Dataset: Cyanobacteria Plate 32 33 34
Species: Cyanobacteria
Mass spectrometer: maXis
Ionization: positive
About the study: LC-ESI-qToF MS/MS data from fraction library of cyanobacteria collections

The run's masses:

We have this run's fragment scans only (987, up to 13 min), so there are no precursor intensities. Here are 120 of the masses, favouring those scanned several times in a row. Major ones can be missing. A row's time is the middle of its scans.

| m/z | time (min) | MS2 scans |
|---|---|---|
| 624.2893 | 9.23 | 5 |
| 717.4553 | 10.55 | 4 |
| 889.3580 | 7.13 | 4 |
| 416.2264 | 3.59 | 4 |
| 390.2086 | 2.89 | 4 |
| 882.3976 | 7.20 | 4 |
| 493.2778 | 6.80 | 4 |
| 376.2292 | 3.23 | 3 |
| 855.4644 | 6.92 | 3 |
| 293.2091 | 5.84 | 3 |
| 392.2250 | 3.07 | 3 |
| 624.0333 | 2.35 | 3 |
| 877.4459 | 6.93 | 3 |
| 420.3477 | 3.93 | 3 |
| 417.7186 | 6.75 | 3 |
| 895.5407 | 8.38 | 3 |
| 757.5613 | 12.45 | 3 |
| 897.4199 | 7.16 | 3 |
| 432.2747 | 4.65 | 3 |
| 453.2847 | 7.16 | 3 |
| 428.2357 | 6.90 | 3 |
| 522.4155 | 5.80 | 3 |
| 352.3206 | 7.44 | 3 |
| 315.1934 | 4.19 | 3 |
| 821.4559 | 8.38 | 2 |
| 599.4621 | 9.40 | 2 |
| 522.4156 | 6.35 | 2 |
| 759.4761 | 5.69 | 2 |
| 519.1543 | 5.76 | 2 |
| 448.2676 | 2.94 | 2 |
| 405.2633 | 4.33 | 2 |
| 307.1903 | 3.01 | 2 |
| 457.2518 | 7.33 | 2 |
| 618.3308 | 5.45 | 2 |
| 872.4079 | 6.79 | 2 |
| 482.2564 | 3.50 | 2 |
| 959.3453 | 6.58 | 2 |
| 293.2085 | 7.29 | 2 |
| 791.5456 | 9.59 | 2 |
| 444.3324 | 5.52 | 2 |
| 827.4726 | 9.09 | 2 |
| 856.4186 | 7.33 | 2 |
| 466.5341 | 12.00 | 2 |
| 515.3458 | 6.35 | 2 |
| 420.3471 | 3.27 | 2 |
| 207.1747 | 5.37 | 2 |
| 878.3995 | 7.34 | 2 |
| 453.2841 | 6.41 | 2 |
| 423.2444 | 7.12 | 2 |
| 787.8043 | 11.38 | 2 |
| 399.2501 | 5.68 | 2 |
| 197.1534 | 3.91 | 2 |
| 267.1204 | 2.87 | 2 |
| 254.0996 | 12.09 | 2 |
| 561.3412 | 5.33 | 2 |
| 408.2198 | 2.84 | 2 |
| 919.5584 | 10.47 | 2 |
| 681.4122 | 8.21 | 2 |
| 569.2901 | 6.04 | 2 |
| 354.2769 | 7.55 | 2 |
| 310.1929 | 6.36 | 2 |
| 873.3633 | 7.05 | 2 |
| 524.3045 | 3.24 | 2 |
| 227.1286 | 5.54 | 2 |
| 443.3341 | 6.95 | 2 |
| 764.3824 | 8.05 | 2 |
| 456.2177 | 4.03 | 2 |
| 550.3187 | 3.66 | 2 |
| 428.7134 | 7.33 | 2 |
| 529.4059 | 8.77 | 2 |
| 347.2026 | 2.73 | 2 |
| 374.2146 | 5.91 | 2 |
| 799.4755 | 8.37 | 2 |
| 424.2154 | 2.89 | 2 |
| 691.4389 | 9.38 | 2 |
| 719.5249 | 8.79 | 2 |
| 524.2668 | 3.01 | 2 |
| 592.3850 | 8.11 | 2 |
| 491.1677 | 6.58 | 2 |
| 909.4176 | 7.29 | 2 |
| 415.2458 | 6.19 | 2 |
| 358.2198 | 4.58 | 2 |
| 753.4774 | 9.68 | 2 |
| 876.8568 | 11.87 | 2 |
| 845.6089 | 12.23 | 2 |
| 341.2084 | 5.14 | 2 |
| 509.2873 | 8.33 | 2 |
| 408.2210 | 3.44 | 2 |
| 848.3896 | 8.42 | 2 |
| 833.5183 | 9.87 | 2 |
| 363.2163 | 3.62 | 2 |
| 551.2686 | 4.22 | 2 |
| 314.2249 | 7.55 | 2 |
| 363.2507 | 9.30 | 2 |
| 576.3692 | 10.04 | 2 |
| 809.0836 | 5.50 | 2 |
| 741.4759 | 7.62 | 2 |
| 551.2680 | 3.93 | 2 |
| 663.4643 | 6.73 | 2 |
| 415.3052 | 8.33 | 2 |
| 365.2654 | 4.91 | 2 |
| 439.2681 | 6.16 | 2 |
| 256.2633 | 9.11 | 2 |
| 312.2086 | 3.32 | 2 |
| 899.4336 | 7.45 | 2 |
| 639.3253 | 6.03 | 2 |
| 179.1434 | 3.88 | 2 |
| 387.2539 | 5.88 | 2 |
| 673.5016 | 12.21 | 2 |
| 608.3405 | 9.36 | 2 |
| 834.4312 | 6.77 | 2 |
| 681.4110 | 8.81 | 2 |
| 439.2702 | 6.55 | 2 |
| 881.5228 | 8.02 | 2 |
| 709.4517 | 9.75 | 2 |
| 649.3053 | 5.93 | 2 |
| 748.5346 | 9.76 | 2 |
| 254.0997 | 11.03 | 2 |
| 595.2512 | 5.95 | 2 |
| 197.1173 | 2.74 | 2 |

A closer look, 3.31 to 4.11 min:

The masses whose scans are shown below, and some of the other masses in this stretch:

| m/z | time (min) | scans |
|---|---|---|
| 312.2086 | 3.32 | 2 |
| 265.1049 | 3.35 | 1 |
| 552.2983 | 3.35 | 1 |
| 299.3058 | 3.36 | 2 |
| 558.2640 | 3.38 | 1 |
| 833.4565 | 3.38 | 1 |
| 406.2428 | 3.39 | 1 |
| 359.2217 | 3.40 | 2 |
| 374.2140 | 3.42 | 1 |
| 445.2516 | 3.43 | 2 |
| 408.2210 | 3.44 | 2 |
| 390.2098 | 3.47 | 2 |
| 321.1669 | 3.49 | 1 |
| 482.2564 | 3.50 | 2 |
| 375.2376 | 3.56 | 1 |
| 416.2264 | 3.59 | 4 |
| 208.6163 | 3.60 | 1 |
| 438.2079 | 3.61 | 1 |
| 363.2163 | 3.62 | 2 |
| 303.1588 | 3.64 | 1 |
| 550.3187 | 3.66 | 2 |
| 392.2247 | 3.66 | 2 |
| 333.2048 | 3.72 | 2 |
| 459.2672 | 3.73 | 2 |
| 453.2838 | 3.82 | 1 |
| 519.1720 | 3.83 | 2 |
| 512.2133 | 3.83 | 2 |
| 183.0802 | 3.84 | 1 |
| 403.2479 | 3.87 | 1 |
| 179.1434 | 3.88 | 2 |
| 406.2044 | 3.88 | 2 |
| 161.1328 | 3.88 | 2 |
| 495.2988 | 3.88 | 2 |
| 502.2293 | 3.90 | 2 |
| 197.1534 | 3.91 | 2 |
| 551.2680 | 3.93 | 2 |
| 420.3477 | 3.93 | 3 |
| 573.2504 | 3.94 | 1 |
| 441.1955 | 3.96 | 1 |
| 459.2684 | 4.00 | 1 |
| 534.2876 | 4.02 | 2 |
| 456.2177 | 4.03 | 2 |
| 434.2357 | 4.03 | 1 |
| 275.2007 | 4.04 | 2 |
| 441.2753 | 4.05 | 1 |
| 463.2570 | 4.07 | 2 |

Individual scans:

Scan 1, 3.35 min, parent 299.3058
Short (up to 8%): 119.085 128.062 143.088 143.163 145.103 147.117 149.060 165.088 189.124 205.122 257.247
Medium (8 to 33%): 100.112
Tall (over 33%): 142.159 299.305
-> Ranked ion formulas (unconfirmed): C18H39N2O+ 0.29. By mass alone: 142.159 C9H20N+, 100.112 C6H14N+.

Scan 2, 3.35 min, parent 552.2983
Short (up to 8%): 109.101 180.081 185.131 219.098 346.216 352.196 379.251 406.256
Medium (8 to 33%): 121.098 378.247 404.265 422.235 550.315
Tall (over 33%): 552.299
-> By mass alone: 109.101 C8H13+.

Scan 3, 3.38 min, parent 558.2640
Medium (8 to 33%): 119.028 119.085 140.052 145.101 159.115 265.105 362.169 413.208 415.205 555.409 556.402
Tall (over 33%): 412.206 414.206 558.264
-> Precursor loses C6H10O4 to 412.206. By mass alone: 145.101 C11H13+.

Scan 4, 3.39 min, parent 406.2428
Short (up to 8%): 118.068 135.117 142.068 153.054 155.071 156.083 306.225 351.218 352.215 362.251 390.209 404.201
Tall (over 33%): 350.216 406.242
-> Ranked ion formulas (unconfirmed): C23H36NO3S+ 0.24. Precursor loses CO2 to 362.251.

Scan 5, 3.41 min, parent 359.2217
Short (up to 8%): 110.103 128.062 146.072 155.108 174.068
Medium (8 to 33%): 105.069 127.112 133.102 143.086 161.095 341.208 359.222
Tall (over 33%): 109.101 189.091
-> Ion formula C22H31O4+; adduct and structure open.
Assigned peaks:
105.069 C8H9+
109.101 C8H13+
127.112 C8H15O+
133.102 C10H13+
143.086 C11H11+
161.095 C11H13O+
189.091 C12H13O2+
359.222 C22H31O4+ (precursor)

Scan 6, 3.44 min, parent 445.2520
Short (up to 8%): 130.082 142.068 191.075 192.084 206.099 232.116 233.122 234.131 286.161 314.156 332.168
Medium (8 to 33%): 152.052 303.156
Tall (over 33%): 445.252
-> Unknown.

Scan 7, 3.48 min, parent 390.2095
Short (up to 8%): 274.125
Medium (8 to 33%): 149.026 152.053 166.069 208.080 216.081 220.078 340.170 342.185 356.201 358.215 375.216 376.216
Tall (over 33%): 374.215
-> Ion formula probably C22H32NO3S+. This scan alone may not settle the call.

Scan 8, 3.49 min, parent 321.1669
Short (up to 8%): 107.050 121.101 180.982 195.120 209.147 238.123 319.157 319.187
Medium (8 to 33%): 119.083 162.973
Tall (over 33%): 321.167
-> By mass alone: 121.101 C9H13+, 107.050 C7H7O+.

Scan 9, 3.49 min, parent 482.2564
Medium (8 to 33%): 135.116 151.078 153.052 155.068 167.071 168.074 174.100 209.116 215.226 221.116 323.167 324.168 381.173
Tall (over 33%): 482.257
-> By mass alone: 135.116 C10H15+.

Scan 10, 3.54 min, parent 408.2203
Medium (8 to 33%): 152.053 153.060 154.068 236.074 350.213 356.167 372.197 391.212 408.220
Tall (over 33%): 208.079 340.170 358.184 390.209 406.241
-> Ion formula C22H34NO4S+; adduct and structure open.
Assigned peaks:
152.053 C8H10NS+
153.060 C8H11NS+•
154.068 C8H12NS+
208.079 C11H14NOS+
236.074 C12H14NO2S+
340.170 C18H28O4S+•
350.213 C20H32NO2S+
356.167 C21H26NO2S+
358.184 C21H28NO2S+
372.197 C22H30NO2S+
390.209 C22H32NO3S+
408.220 C22H34NO4S+ (precursor)

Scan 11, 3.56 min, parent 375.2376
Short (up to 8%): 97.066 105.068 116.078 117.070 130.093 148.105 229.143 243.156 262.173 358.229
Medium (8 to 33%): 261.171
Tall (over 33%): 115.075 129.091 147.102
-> Likely formula C19H34O7 ([M+H]+, ion C19H35O7+).
Assigned peaks:
97.066 C6H9O+
115.075 C6H11O2+
117.070 C9H9+
129.091 C7H13O2+
147.102 C7H15O3+
229.143 C12H21O4+
261.171 C13H25O5+

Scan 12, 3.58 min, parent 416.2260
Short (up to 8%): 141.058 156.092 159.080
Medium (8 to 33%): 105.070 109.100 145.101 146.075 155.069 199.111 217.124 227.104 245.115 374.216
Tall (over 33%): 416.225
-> Ion formula probably C24H34NO3S+. This scan alone may not settle the call.
Assigned peaks:
105.070 C8H9+
109.100 C8H13+
141.058 C10H7N+•
145.101 C11H13+
155.069 C8H11O3+
159.080 C11H11O+
199.111 C14H15O+
217.124 C14H17O2+
374.216 C22H32NO2S+
416.225 C24H34NO3S+ (precursor)

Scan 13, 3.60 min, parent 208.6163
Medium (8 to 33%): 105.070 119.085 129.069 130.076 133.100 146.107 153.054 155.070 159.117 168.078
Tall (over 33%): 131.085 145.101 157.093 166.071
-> No confident match or formula.

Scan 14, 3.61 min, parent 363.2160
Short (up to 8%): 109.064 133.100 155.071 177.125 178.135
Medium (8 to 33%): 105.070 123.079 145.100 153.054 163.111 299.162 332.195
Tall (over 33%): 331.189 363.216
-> Ion formula probably C21H31O5+. This scan alone may not settle the call.
Candidates for C21H30O5 [M+H]+, with the chance of each:
17,21-dihydroxy-5beta-pregnane-3,11,20-trione, CC12CCC(=O)CC1CCC1C2C(=O)CC2(C)C1CCC2(O)C(=O)CO, p=0.20
CC12CCC(=O)C=C1CCC1C2C(=O)CC2(C)C1CCC2(O)C(O)CO, p=0.05
COC1C=C(CCC2(C)C(C)CCC3(C)C(C(=O)O)=CCCC32)C(=O)O1, p=0.04
not listed, p=0.71
Assigned peaks:
105.070 C8H9+
109.064 C7H9O+
153.054 C8H9O3+
155.071 C8H11O3+
163.111 C11H15O+
178.135 C12H18O+•
331.189 C20H27O4+
363.216 C21H31O5+ (precursor)

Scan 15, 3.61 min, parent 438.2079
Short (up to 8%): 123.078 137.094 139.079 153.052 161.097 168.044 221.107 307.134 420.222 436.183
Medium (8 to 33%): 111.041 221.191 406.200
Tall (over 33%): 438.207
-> Ion formula probably C24H33NNaO3S+. Another ion of the same compound would help confirm this.
Assigned peaks:
111.041 C4H8NaO2+
123.078 C6H12NaO+
137.094 C7H14NaO+
153.052 C6H10NaO3+
161.097 C11H13O+
221.191 C15H25O+
307.134 C15H24NaO3S+
438.207 C24H33NNaO3S+ (precursor)

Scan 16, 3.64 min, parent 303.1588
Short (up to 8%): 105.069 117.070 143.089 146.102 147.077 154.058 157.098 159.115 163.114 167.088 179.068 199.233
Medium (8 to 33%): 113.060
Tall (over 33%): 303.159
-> Ion formula probably C18H23O4+.

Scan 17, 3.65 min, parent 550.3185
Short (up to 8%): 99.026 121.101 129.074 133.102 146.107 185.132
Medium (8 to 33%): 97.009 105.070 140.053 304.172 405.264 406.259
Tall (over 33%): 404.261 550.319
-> Ranked ion formulas (unconfirmed): C28H49NNaO6S+ 0.11. Precursor loses C6H10O4 to 404.261. By mass alone: 133.102 C10H13+, 121.101 C9H13+, 105.070 C8H9+.

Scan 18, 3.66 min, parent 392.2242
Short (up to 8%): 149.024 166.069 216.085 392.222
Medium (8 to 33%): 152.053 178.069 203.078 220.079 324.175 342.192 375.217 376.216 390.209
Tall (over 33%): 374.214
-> Ion formula probably C22H34NO3S+. This scan alone may not settle the call.
Assigned peaks:
149.024 C8H5O3+
152.053 C8H10NS+
166.069 C9H12NS+
178.069 C10H12NS+
216.085 C13H14NS+
220.079 C12H14NOS+
374.214 C22H32NO2S+
392.222 C22H34NO3S+ (precursor)

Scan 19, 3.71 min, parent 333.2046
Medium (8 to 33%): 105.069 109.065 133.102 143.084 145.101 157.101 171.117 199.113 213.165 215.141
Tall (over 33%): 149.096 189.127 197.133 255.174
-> Ion formula C20H29O4+; adduct and structure open.
Assigned peaks:
109.065 C7H9O+
133.102 C10H13+
145.101 C11H13+
149.096 C10H13O+
157.101 C12H13+
171.117 C13H15+
189.127 C13H17O+
197.133 C15H17+
199.113 C14H15O+
255.174 C18H23O+

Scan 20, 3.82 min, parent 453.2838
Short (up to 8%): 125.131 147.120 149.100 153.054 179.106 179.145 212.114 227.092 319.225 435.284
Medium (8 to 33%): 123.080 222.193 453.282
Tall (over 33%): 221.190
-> Ion formula probably C25H41O7+.
Assigned peaks:
123.080 C8H11O+
153.054 C8H9O3+
179.106 C11H15O2+
221.190 C15H25O+
227.092 C11H15O5+
319.225 C20H31O3+
453.282 C25H41O7+ (precursor)

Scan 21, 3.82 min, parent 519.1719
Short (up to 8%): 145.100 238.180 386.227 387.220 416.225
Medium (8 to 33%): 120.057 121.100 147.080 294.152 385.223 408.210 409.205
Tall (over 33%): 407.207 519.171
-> By mass alone: 145.100 C11H13+.

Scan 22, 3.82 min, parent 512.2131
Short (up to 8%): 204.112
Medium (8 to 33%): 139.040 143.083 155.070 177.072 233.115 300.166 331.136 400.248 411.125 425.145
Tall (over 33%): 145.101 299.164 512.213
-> By mass alone: 145.101 C11H13+, 139.040 C7H7O3+.

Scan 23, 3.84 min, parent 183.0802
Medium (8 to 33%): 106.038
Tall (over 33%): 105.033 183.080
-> [M+H]+ of C13H10O, probably Benzophenone, O=C(c1ccccc1)c1ccccc1. Class: Benzene and substituted derivatives.
Candidates for C13H10O [M+H]+, with the chance of each:
Benzophenone, O=C(c1ccccc1)c1ccccc1, p=0.75
1-phenylhepta-3,5-diyn-1-one, CC#CC#CCC(=O)c1ccccc1, p=0.07
2-cyclopenta-2,4-dien-1-ylidene-1-phenylethanone, O=C(C=C1C=CC=C1)c1ccccc1, p=0.04
C=C1C=CC=C1C(=O)c1ccccc1 (in silico), p=0.03
not listed, p=0.11
Assigned peaks:
105.033 C7H5O+ benzoyl
183.080 C13H11O+ (precursor)

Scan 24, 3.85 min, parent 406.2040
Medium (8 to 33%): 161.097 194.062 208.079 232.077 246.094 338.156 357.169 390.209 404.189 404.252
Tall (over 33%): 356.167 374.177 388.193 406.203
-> Ranked ion formulas (unconfirmed): C22H32NO4S+ 0.68. Under C22H32NO4S+: fragments: 388.193 C22H30NO3S+, 374.177 C21H28NO3S+, 356.167 C21H26NO2S+, 338.156 C21H24NOS+, 246.094 C14H16NOS+, 208.079 C11H14NOS+, 161.097 C11H13O+. Precursor loses H2O to 388.193, CH4O to 374.177.

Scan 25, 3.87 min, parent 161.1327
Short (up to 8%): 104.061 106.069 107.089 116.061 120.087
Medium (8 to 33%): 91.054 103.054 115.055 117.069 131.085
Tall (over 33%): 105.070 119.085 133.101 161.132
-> Ion formula C12H17+; adduct and structure open.
Assigned peaks:
91.054 C7H7+
103.054 C8H7+
105.070 C8H9+
117.069 C9H9+
119.085 C9H11+
131.085 C10H11+
133.101 C10H13+
161.132 C12H17+ (precursor)

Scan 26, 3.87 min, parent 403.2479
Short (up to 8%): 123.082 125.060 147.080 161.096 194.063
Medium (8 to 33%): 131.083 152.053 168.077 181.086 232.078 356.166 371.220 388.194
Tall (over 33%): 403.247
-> Ion formula probably C24H35O5+.

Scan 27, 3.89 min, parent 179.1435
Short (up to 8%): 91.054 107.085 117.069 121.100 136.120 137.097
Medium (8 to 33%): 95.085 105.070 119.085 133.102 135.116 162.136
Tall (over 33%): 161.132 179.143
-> Ion formula C12H19O+; adduct and structure open.
Assigned peaks:
91.054 C7H7+
95.085 C7H11+
105.070 C8H9+
107.085 C8H11+
117.069 C9H9+
119.085 C9H11+
121.100 C9H13+
133.102 C10H13+
135.116 C10H15+
137.097 C9H13O+
161.132 C12H17+
179.143 C12H19O+ (precursor)

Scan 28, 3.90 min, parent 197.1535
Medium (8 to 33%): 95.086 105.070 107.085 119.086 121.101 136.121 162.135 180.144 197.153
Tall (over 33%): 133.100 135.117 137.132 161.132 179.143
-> Level 3: related to the [M+H]+ ion of gamma-Decalactone, CCCCCCC1CCC(=O)O1, with +C2H2 (+26.0157 Da). 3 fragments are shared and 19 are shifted. Formula C12H20O2, [M+H]+. Likely change: C2H2 more (two carbons and a double bond). The link is tentative.
Assigned peaks:
95.086 C7H11+
105.070 C8H9+
107.085 C8H11+
119.086 C9H11+
121.101 C9H13+
133.100 C10H13+
135.117 C10H15+
137.132 C10H17+
161.132 C12H17+
179.143 C12H19O+
197.153 C12H21O2+ (precursor)

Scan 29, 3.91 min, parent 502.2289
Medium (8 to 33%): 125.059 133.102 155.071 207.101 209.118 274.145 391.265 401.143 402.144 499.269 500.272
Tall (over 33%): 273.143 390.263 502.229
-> By mass alone: 133.102 C10H13+.

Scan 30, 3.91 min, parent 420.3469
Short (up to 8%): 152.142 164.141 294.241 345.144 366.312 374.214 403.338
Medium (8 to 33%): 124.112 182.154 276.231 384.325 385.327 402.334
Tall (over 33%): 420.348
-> Likely formula C26H45NO3 ([M+H]+, ion C26H46NO3+).
Assigned peaks:
124.112 C8H14N+
182.154 C11H20NO+
276.231 C18H30NO+
294.241 C18H32NO2+
384.325 C26H42NO+
402.334 C26H44NO2+
420.348 C26H46NO3+ (precursor)

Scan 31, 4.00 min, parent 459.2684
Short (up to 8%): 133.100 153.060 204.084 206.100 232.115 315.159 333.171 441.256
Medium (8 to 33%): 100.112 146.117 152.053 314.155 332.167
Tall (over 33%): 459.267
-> Ion formula probably C26H39N2O3S+.
Assigned peaks:
100.112 C6H14N+
133.100 C10H13+
146.117 C7H16NO2+
152.053 C8H10NS+
153.060 C8H11NS+•
204.084 C12H14NS+
206.100 C12H16NS+
232.115 C14H18NS+
332.167 C19H26NO2S+
441.256 C26H37N2O2S+
459.267 C26H39N2O3S+ (precursor)

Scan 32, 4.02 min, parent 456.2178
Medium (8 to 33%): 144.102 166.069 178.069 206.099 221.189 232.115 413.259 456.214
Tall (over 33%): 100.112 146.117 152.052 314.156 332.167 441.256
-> By mass alone: 100.112 C6H14N+.

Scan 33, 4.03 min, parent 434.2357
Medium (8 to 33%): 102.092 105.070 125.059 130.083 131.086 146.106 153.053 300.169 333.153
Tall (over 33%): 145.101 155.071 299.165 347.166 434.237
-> By mass alone: 155.071 C8H11O3+, 145.101 C11H13+, 131.086 C10H11+, 105.070 C8H9+, 102.092 C5H12NO+.

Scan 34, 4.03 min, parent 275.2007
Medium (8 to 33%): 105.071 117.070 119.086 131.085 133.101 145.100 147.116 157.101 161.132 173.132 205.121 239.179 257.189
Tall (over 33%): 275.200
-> Ion formula C18H27O2+; adduct and structure open.
Assigned peaks:
105.071 C8H9+
117.070 C9H9+
119.086 C9H11+
131.085 C10H11+
133.101 C10H13+
147.116 C11H15+
157.101 C12H13+
161.132 C12H17+
173.132 C13H17+
205.121 C13H17O2+
239.179 C18H23+
257.189 C18H25O+
275.200 C18H27O2+ (precursor)

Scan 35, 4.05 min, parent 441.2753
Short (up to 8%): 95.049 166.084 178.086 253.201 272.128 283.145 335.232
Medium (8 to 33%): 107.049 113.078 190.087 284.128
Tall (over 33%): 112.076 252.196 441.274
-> Ion formula probably C26H37N2O4+.
Assigned peaks:
95.049 C6H7O+
107.049 C7H7O+
112.076 C6H10NO+
190.087 C11H12NO2+
252.196 C15H26NO2+
272.128 C16H18NO3+
284.128 C17H18NO3+
441.274 C26H37N2O4+ (precursor)

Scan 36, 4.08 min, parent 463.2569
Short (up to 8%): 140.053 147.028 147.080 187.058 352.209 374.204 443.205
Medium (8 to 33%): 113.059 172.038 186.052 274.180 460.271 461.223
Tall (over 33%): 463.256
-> Ion formula probably C26H36N2NaO4+. This scan alone may not settle the call.

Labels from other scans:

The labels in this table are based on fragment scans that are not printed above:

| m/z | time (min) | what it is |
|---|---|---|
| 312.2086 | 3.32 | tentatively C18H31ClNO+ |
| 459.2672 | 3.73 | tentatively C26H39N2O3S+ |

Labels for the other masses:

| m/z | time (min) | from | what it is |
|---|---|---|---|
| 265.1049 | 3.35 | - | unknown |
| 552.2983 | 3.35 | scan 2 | unknown |
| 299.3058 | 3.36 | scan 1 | unknown |
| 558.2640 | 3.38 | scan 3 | unknown |
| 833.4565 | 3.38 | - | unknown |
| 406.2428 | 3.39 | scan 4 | unknown |
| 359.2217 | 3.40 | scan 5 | C22H31O4+ |
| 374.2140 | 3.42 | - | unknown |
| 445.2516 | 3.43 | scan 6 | unknown |
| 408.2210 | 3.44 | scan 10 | C22H34NO4S+ |
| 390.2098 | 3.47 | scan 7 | tentatively C22H32NO3S+ |
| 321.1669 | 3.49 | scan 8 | unknown |
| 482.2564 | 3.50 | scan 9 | unknown |
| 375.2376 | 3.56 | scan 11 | probably C19H34O7 [M+H]+ |
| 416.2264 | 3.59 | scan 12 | tentatively C24H34NO3S+ |
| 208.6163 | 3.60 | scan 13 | unknown |
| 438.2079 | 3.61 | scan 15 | tentatively C24H33NNaO3S+ |
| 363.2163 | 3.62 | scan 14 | tentatively C21H31O5+ |
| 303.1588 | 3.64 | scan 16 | tentatively C18H23O4+ |
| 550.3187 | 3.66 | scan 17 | unknown |
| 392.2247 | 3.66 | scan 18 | tentatively C22H34NO3S+ |
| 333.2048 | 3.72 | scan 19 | C20H29O4+ |
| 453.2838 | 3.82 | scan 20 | tentatively C25H41O7+ |
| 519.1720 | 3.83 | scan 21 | unknown |
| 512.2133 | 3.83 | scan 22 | unknown |
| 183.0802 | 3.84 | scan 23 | likely Benzophenone, C13H10O [M+H]+, usually a lab contaminant |
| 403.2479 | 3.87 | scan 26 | tentatively C24H35O5+ |
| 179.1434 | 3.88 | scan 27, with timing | probably [M+H-H2O]+ of the molecule that gives 197.1534 (C12H20O2) |
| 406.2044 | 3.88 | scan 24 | unknown |
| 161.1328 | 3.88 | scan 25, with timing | probably [M+H-2H2O]+ of the molecule that gives 197.1534 (C12H20O2) |
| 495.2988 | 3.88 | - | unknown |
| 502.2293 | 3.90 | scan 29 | unknown |
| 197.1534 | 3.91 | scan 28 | probably C12H20O2 [M+H]+ |
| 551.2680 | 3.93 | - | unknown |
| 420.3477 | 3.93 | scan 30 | probably C26H45NO3 [M+H]+ |
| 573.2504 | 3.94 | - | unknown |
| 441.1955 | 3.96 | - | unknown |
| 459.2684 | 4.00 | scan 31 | tentatively C26H39N2O3S+ |
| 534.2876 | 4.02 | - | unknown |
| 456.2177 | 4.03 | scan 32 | unknown |
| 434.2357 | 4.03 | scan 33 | unknown |
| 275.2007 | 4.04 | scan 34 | C18H27O2+ |
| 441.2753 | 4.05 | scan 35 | tentatively C26H37N2O4+ |
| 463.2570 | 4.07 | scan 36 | tentatively C26H36N2NaO4+ |

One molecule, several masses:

- At 3.91 min, 3 masses probably come from one molecule, C12H20O2: 197.1534 [M+H]+, 179.1434 [M+H-H2O]+ and 161.1328 [M+H-2H2O]+.